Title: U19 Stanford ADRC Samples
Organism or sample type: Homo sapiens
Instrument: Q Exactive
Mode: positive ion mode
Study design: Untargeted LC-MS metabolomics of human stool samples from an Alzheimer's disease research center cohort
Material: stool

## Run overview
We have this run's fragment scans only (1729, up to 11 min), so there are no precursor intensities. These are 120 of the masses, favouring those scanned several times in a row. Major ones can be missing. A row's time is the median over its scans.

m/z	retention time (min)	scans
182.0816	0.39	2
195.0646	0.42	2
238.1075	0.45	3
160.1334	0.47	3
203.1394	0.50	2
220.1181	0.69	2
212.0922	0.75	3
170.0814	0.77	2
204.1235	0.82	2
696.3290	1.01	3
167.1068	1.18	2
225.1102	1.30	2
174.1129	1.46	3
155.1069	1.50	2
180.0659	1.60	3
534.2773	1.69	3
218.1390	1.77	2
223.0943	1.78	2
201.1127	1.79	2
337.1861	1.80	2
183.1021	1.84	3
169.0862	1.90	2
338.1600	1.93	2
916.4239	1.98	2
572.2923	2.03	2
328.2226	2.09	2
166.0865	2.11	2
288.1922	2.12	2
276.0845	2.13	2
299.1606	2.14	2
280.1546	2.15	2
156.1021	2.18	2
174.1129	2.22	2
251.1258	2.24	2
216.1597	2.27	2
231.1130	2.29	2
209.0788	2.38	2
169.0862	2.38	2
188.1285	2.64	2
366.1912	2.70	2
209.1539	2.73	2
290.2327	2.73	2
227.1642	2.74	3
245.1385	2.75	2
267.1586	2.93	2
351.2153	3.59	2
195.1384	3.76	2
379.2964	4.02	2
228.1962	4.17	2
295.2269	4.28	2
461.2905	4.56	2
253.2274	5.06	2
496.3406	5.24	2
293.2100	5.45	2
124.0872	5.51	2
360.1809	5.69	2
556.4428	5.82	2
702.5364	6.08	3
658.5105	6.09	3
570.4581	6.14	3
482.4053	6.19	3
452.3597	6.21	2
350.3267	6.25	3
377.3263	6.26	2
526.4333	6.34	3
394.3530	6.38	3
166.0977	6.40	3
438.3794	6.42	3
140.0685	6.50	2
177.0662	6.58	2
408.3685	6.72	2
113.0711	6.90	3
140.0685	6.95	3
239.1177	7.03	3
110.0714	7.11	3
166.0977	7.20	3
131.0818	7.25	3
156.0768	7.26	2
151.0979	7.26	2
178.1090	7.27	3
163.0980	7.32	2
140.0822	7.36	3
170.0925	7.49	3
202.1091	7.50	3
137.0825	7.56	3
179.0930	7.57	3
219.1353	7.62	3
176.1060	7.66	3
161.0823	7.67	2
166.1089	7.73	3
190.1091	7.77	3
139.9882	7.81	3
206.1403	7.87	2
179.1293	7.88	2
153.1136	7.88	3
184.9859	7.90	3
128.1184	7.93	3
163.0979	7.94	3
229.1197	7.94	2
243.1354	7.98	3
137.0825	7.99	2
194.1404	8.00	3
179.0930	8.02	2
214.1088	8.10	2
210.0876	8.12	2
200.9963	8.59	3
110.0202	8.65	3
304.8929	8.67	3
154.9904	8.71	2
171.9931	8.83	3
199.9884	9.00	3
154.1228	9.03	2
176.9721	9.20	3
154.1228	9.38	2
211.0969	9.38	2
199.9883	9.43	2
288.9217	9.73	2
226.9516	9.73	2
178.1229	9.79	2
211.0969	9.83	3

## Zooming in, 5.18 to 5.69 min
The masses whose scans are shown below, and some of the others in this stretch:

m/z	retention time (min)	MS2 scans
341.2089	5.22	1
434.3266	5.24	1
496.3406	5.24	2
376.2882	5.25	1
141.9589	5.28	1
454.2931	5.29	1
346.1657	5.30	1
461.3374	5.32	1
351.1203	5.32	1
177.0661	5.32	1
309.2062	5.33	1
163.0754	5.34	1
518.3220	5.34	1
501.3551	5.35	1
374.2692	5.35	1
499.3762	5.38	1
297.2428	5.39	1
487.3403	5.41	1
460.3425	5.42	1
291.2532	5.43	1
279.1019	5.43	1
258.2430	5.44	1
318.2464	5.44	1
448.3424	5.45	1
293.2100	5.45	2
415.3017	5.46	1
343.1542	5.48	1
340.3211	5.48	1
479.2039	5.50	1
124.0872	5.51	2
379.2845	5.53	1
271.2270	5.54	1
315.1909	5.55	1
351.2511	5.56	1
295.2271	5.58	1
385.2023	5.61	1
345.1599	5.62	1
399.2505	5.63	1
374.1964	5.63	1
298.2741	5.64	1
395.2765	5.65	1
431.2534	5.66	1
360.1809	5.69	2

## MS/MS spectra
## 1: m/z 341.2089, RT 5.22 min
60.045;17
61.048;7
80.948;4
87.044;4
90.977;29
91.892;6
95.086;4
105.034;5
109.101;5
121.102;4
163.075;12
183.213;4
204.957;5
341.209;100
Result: By mass alone: 121.102 C9H13+, 109.101 C8H13+, 95.086 C7H11+, 87.044 C4H7O2+, 60.045 C2H6NO+. Formula: undetermined. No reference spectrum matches.

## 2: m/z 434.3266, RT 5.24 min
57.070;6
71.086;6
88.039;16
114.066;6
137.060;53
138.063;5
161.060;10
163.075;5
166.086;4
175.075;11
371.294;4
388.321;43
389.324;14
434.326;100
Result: Ion formula C26H44NO4+; adduct and structure open.
Fragment ions:
  434.326: C26H44NO4+ precursor
  388.321: C25H42NO2+ (loss of CH2O2)
  371.294: C25H39O2+ (loss of CH5NO2)
  175.075: C11H11O2+
  166.086: C9H12NO2+
  163.075: C10H11O2+
  161.060: C10H9O2+
  137.060: C8H9O2+
  88.039: C3H6NO2+
  71.086: C5H11+
  57.070: C4H9+

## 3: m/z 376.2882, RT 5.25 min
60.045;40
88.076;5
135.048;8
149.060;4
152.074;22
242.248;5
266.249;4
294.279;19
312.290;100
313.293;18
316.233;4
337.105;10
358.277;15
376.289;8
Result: C20H42NO3S+; most likely C20H41NO3S as [M+H]+. No structure assigned.
Fragment ions:
  376.289: C20H42NO3S+ precursor
  358.277: C20H40NO2S+ (loss of H2O)
  312.290: C19H38NO2+ (loss of CH4OS)
  294.279: C19H36NO+
  242.248: C15H32NO+ (loss of C5H10O2S)
  152.074: C5H14NO2S+
  135.048: C5H11O2S+
  88.076: C4H10NO+
  60.045: C2H6NO+

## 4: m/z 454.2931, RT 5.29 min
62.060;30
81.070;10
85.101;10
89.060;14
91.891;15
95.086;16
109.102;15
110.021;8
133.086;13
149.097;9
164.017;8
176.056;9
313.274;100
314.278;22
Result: lysophosphatidylethanolamine; LPE 16:0; C21H44NO7P; [M+H]+. Branching and the place of the chain on the backbone are not determined.
Fragment ions:
  313.274: C19H37O3+ (loss of C2H8NO4P)
  149.097: C10H13O+
  133.086: C6H13O3+
  109.102: C8H13+
  95.086: C7H11+
  89.060: C4H9O2+
  85.101: C6H13+
  81.070: C6H9+
  62.060: C2H8NO+

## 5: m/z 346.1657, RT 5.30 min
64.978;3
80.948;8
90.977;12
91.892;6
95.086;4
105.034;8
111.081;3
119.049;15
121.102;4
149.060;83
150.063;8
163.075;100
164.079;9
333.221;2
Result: [M+NH4]+ of C19H20O5; a weak lead is 2-(2-benzoyloxyethoxy)ethyl 4-methylbenzoate, Cc1ccc(C(=O)OCCOCCOC(=O)c2ccccc2)cc1 or something close to it.
Chance of each structure for C19H20O5 [M+NH4]+:
  2-(2-benzoyloxyethoxy)ethyl 4-methylbenzoate, Cc1ccc(C(=O)OCCOCCOC(=O)c2ccccc2)cc1 (0.39)
  Cc1cccc(C(=O)OCCOCCOC(=O)c2ccccc2)c1 (in silico) (0.04)
  none of these (0.57)
Fragment ions:
  163.075: C10H11O2+ (loss of C9H13NO3)
  149.060: C9H9O2+ (loss of C10H15NO3)
  121.102: C9H13+
  119.049: C8H7O+
  105.034: C7H5O+
  95.086: C7H11+

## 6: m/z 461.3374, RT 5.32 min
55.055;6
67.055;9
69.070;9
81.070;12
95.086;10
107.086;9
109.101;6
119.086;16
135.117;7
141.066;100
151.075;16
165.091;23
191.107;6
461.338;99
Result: Best ion formula, uncertain: C27H45N2O4+.
Fragment ions:
  461.338: C27H45N2O4+ precursor
  191.107: C12H15O2+
  165.091: C10H13O2+
  151.075: C9H11O2+
  141.066: C6H9N2O2+
  135.117: C10H15+
  119.086: C9H11+
  109.101: C8H13+
  107.086: C8H11+
  95.086: C7H11+
  81.070: C6H9+
  69.070: C5H9+
  67.055: C5H7+
  55.055: C4H7+

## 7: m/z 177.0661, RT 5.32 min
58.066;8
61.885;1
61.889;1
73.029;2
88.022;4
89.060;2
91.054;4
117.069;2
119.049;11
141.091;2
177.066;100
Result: Ion formula C9H9N2O2+; adduct and structure open.

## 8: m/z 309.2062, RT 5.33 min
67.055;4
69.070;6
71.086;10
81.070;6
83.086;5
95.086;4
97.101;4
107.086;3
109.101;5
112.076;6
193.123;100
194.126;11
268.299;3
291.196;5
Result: C18H29O4+; most likely C18H28O4 as [M+H]+. No structure assigned.
Fragment ions:
  291.196: C18H27O3+ (loss of H2O)
  193.123: C12H17O2+ (loss of C6H12O2)
  109.101: C8H13+
  95.086: C7H11+
  83.086: C6H11+
  81.070: C6H9+
  71.086: C5H11+
  69.070: C5H9+

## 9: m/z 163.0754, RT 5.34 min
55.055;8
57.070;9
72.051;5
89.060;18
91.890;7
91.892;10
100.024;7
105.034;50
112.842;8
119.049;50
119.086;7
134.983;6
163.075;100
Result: Ion formula C10H11O2+; adduct and structure open.
Fragment ions:
  163.075: C10H11O2+ precursor
  119.086: C9H11+ (loss of CO2)
  119.049: C8H7O+ (loss of C2H4O)
  105.034: C7H5O+ (loss of C3H6O)
  55.055: C4H7+ (loss of C6H4O2)

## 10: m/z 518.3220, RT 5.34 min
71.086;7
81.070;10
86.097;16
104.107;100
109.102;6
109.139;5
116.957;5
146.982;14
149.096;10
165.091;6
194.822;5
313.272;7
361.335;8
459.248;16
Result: C24H50NO7P, [M+Na]+: LPC 16:0 or an isomer (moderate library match).
Fragment ions:
  459.248: C21H41NaO7P+ (loss of C3H9N)
  146.982: C2H5NaO4P+
  104.107: C5H14NO+
  86.097: C5H12N+
  71.086: C5H11+

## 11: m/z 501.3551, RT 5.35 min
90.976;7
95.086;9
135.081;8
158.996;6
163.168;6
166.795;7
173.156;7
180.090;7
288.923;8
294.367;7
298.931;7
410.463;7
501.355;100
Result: Best ion formula, uncertain: C29H50NaO5+. A better scan would help confirm this.

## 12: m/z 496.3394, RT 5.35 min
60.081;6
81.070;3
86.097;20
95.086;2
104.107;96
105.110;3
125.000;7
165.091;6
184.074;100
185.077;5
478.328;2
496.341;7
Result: [M+H]+ of LPC 16:0, C24H50NO7P (rule-based lipid annotation). The spectrum gives chain length, not branching or attachment site.
Fragment ions:
  496.341: C24H51NO7P+ precursor
  184.074: C5H15NO4P+
  165.091: C10H13O2+
  125.000: C2H6O4P+
  104.107: C5H14NO+
  86.097: C5H12N+
  60.081: C3H10N+

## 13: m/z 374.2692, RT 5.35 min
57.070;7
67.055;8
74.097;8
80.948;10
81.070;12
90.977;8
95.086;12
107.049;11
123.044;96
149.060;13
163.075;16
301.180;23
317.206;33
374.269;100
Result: Ion formula C23H36NO3+; adduct and structure open. Class: Phenols.
Fragment ions:
  374.269: C23H36NO3+ precursor
  301.180: C19H25O3+ (loss of C4H11N)
  163.075: C10H11O2+
  149.060: C9H9O2+
  123.044: C7H7O2+
  107.049: C7H7O+
  95.086: C7H11+
  81.070: C6H9+
  74.097: C4H12N+
  67.055: C5H7+
  57.070: C4H9+

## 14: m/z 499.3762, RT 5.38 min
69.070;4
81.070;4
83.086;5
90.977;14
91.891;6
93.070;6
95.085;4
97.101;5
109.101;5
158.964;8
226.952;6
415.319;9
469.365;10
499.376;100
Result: Best ion formula, uncertain: C30H52NaO4+. A better scan would help confirm this.
Fragment ions:
  499.376: C30H52NaO4+ precursor
  469.365: C29H50NaO3+ (loss of CH2O)
  415.319: C25H44NaO3+ (loss of C5H8O)
  109.101: C8H13+
  97.101: C7H13+
  95.085: C7H11+
  93.070: C7H9+
  83.086: C6H11+
  81.070: C6H9+
  69.070: C5H9+

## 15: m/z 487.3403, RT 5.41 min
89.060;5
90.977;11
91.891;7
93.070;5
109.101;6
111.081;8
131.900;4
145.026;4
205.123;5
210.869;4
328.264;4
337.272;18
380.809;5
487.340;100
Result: By mass alone: 111.081 C7H11O+, 109.101 C8H13+, 93.070 C7H9+, 89.060 C4H9O2+. Commonly read as 89.060 (polyethylene glycol unit), though other structures fit. Formula: undetermined. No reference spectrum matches.

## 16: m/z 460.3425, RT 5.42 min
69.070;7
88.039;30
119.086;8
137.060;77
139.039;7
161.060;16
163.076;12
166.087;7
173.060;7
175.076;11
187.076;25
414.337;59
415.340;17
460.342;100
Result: Ion formula C28H46NO4+; adduct and structure open.
Fragment ions:
  460.342: C28H46NO4+ precursor
  414.337: C27H44NO2+ (loss of CH2O2)
  187.076: C12H11O2+
  175.076: C11H11O2+
  173.060: C11H9O2+
  166.087: C9H12NO2+
  163.076: C10H11O2+
  161.060: C10H9O2+
  139.039: C7H7O3+
  137.060: C8H9O2+
  119.086: C9H11+
  88.039: C3H6NO2+
  69.070: C5H9+

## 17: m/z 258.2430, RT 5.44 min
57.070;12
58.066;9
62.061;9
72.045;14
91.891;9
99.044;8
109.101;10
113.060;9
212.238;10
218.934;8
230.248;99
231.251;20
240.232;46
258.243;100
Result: C15H32NO2+; most likely C15H31NO2 as [M+H]+. No structure assigned.
Fragment ions:
  258.243: C15H32NO2+ precursor
  240.232: C15H30NO+ (loss of H2O)
  230.248: C14H32NO+ (loss of CO)
  212.238: C14H30N+ (loss of CH2O2)
  113.060: C6H9O2+
  109.101: C8H13+
  99.044: C5H7O2+
  72.045: C3H6NO+ (loss of C12H26O)
  62.061: C2H8NO+ (loss of C13H24O)
  58.066: C3H8N+
  57.070: C4H9+

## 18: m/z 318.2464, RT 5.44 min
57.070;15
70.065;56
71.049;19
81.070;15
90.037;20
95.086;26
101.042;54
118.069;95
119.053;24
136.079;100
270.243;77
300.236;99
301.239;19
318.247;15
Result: C17H36NO2S+; most likely C17H35NO2S as [M+H]+. No structure assigned.
Chance of each structure for C17H35NO2S [M+H]+:
  N-(1-hydroxy-4-methylsulfanylbutan-2-yl)dodecanamide, CCCCCCCCCCCC(=O)NC(CO)CCSC (0.23)
  none of these (0.77)
Fragment ions:
  318.247: C17H36NO2S+ precursor
  300.236: C17H34NOS+ (loss of H2O)
  270.243: C16H32NO2+ (loss of CH4S)
  136.079: C5H14NOS+ (loss of C12H22O)
  119.053: C5H11OS+ (loss of C12H25NO)
  118.069: C5H12NS+
  101.042: C5H9S+
  95.086: C7H11+
  90.037: C3H8NS+
  81.070: C6H9+
  71.049: C4H7O+
  70.065: C4H8N+
  57.070: C4H9+

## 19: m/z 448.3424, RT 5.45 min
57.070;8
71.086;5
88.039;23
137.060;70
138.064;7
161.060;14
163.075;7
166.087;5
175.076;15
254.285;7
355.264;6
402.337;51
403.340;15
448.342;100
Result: Ion formula C27H46NO4+; adduct and structure open.
Fragment ions:
  448.342: C27H46NO4+ precursor
  402.337: C26H44NO2+ (loss of CH2O2)
  355.264: C24H35O2+
  254.285: C17H36N+ (loss of C10H10O4)
  175.076: C11H11O2+
  166.087: C9H12NO2+
  163.075: C10H11O2+
  161.060: C10H9O2+
  137.060: C8H9O2+
  88.039: C3H6NO2+
  71.086: C5H11+
  57.070: C4H9+

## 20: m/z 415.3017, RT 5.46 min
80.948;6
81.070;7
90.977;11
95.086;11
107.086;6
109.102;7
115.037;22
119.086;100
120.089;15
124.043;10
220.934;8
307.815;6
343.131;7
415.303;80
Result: By mass alone: 119.086 C9H11+, 109.102 C8H13+, 107.086 C8H11+, 95.086 C7H11+, 81.070 C6H9+. Formula: undetermined. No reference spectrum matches.

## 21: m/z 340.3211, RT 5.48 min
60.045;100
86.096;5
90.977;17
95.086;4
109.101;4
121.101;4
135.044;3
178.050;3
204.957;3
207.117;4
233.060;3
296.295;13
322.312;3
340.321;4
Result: Ion formula C21H42NO2+; adduct and structure open.
Fragment ions:
  340.321: C21H42NO2+ precursor
  296.295: C19H38NO+ (loss of C2H4O)
  109.101: C8H13+
  86.096: C5H12N+
  60.045: C2H6NO+

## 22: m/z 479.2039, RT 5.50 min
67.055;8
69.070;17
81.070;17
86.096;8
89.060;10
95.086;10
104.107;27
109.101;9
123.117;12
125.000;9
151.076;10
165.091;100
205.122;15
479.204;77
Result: C26H32NaO7+; most likely C26H32O7 as [M+Na]+. No structure assigned. Another ion of the same compound would help confirm this.
Fragment ions:
  479.204: C26H32NaO7+ precursor
  205.122: C13H17O2+
  165.091: C10H13O2+
  151.076: C9H11O2+
  123.117: C9H15+
  109.101: C8H13+
  95.086: C7H11+
  81.070: C6H9+
  69.070: C5H9+
  67.055: C5H7+

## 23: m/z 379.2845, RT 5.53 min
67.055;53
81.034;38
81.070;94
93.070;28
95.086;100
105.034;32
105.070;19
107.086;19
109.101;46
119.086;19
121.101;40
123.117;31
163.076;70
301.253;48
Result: C23H39O4+; most likely C23H38O4 as [M+H]+. No structure assigned.
Chance of each structure for C23H38O4 [M+H]+:
  Persenone A, CCCCCC=CCC=CCCCCCC=CC(=O)CC(O)COC(C)=O (0.18)
  none of these (0.82)
Fragment ions:
  301.253: C21H33O+ (loss of C2H6O3)
  163.076: C10H11O2+
  123.117: C9H15+
  121.101: C9H13+
  119.086: C9H11+
  109.101: C8H13+
  107.086: C8H11+
  105.070: C8H9+
  105.034: C7H5O+
  95.086: C7H11+
  93.070: C7H9+
  81.070: C6H9+
  81.034: C5H5O+
  67.055: C5H7+

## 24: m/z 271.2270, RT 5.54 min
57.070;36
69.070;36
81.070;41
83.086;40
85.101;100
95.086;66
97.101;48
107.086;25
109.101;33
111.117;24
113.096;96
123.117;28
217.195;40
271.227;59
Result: C16H31O3+; most likely C16H30O3 as [M+H]+. No structure assigned.
Fragment ions:
  271.227: C16H31O3+ precursor
  217.195: C16H25+ (loss of 3 H2O)
  123.117: C9H15+ (loss of C7H16O3)
  113.096: C7H13O+ (loss of C9H18O2)
  111.117: C8H15+ (loss of C8H16O3)
  109.101: C8H13+ (loss of C8H18O3)
  107.086: C8H11+
  97.101: C7H13+ (loss of C9H18O3)
  95.086: C7H11+ (loss of C9H20O3)
  85.101: C6H13+ (loss of C10H18O3)
  83.086: C6H11+ (loss of C10H20O3)
  81.070: C6H9+ (loss of C10H22O3)
  69.070: C5H9+
  57.070: C4H9+

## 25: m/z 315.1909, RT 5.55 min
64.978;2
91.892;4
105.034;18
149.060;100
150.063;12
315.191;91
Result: Comes out with scan 24, and together they fit one molecule, C16H30O3, as [M+H]+ there and [M+2Na-H]+ here. Without that clue: Candidate ion formulas, none certain: C15H27N2O5+, score 0.12. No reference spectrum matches.

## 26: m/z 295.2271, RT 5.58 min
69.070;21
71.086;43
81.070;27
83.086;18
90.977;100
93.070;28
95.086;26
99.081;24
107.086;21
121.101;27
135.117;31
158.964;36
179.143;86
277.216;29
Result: C18H31O3+; most likely C18H30O3 as [M+H]+. No structure assigned.
Fragment ions:
  277.216: C18H29O2+ (loss of H2O)
  179.143: C12H19O+ (loss of C6H12O2)
  135.117: C10H15+ (loss of C8H16O3)
  121.101: C9H13+ (loss of C9H18O3)
  107.086: C8H11+ (loss of C10H20O3)
  99.081: C6H11O+ (loss of C12H20O2)
  95.086: C7H11+
  93.070: C7H9+
  83.086: C6H11+
  81.070: C6H9+
  71.086: C5H11+
  69.070: C5H9+

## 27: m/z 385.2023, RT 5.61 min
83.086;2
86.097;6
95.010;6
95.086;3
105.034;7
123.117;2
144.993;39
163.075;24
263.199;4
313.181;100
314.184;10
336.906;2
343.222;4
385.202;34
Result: Best ion formula, uncertain: C18H34NaO5S+. A better scan would help confirm this.
Fragment ions:
  385.202: C18H34NaO5S+ precursor
  313.181: C15H30NaO3S+ (loss of C3H4O2)
  263.199: C15H28NaO2+ (loss of C3H6O3S)
  163.075: C10H11O2+
  144.993: C3H6NaO3S+
  105.034: C7H5O+
  95.010: C3H4NaO2+

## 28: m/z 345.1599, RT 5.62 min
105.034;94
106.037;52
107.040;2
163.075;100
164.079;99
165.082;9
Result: Candidate ion formulas, none certain: C14H25N4O4S+, score 0.26. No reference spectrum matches.

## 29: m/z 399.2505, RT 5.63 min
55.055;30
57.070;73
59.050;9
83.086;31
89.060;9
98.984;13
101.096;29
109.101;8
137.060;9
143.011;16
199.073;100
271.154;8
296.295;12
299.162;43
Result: Best structure, with high confidence: Tri(butoxyethyl)phosphate, CCCCOCCOP(=O)(OCCOCCCC)OCCOCCCC (C18H39O7P, [M+H]+).
Chance of each structure for C18H39O7P [M+H]+:
  Tri(butoxyethyl)phosphate, CCCCOCCOP(=O)(OCCOCCCC)OCCOCCCC (0.94)
  none of these (0.06)
Fragment ions:
  299.162: C12H28O6P+ from *OP(=O)(OCCOCCCC)OCCOCCCC
  199.073: C6H16O5P+
  143.011: C2H8O5P+
  137.060: C8H9O2+
  109.101: C8H13+
  101.096: C6H13O+ from *CCOCCCC
  98.984: H4O4P+
  89.060: C4H9O2+
  83.086: C6H11+
  59.050: C3H7O+
  57.070: C4H9+ from *CCCC
  55.055: C4H7+

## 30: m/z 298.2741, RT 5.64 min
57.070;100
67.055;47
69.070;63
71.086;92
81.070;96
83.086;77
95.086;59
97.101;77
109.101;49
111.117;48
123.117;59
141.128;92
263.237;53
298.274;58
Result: Ion formula C18H36NO2+; adduct and structure open.
Fragment ions:
  298.274: C18H36NO2+ precursor
  263.237: C18H31O+ (loss of H2O + NH3)
  141.128: C9H17O+ (loss of C9H19NO)
  123.117: C9H15+ (loss of C9H21NO2)
  111.117: C8H15+ (loss of C10H21NO2)
  109.101: C8H13+ (loss of C10H23NO2)
  97.101: C7H13+
  95.086: C7H11+
  83.086: C6H11+
  81.070: C6H9+
  71.086: C5H11+
  69.070: C5H9+
  67.055: C5H7+
  57.070: C4H9+

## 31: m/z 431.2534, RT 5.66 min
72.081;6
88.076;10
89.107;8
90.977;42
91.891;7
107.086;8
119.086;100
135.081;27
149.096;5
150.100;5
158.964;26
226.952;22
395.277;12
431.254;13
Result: Precursor loses HCl to 395.277. By mass alone: 135.081 C9H11O+, 119.086 C9H11+, 107.086 C8H11+, 89.107 C4H13N2+, 88.076 C4H10NO+, 72.081 C4H10N+. Formula: undetermined. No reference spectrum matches.

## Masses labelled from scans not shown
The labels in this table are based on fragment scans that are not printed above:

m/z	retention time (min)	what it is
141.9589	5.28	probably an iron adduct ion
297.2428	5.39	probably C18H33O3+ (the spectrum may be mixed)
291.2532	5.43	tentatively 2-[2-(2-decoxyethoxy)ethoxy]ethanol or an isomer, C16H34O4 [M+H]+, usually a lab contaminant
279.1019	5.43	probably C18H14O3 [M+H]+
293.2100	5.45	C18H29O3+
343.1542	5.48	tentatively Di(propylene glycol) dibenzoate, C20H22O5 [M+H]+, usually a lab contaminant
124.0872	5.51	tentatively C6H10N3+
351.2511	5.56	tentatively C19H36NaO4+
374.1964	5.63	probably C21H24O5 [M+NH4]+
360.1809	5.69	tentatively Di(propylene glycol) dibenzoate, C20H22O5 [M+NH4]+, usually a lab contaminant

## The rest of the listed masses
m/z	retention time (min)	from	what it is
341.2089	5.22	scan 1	unknown
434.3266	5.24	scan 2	C26H44NO4+
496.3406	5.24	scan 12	LPC 16:0, C24H50NO7P [M+H]+
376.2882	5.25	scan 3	probably C20H41NO3S [M+H]+
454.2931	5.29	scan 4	LPE 16:0, C21H44NO7P [M+H]+
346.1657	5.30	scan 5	tentatively 2-(2-benzoyloxyethoxy)ethyl 4-methylbenzoate or an isomer, C19H20O5 [M+NH4]+, usually a lab contaminant
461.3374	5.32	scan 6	tentatively C27H45N2O4+
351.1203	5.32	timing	probably [M+Na]+ of the molecule that gives 346.1657 (tentatively 2-(2-benzoyloxyethoxy)ethyl 4-methylbenzoate or an isomer), usually a lab contaminant
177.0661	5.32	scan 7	probably C9H9N2O2+
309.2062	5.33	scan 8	probably C18H28O4 [M+H]+
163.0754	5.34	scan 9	C10H11O2+
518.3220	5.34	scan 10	tentatively LPC 16:0 or an isomer, C24H50NO7P [M+Na]+
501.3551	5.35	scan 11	tentatively C29H50NaO5+
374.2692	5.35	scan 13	C23H36NO3+
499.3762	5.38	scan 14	tentatively C30H52NaO4+
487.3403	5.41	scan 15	unknown
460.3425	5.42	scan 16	C28H46NO4+
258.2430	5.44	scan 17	probably C15H31NO2 [M+H]+
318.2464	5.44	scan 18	probably C17H35NO2S [M+H]+
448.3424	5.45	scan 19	C27H46NO4+
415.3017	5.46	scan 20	unknown
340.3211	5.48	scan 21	C21H42NO2+
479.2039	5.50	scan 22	probably C26H32O7 [M+Na]+
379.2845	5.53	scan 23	probably C23H38O4 [M+H]+
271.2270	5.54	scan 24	probably C16H30O3 [M+H]+
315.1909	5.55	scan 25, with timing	probably [M+2Na-H]+ of the molecule that gives 271.2270 (C16H30O3)
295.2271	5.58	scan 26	probably C18H30O3 [M+H]+
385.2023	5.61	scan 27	tentatively C18H34NaO5S+
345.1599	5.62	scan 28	unknown
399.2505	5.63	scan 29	Tri(butoxyethyl)phosphate, C18H39O7P [M+H]+, usually a lab contaminant
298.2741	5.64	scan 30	C18H36NO2+
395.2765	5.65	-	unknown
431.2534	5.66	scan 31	unknown

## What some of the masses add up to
- At 5.30 min, 2 masses probably come from one molecule, tentatively 2-(2-benzoyloxyethoxy)ethyl 4-methylbenzoate or an isomer (C19H20O5), usually a lab contaminant: 346.1657 [M+NH4]+ and 351.1203 [M+Na]+.
- At 5.54 min, 2 masses probably come from one molecule, C16H30O3: 271.2270 [M+H]+ and 315.1909 [M+2Na-H]+.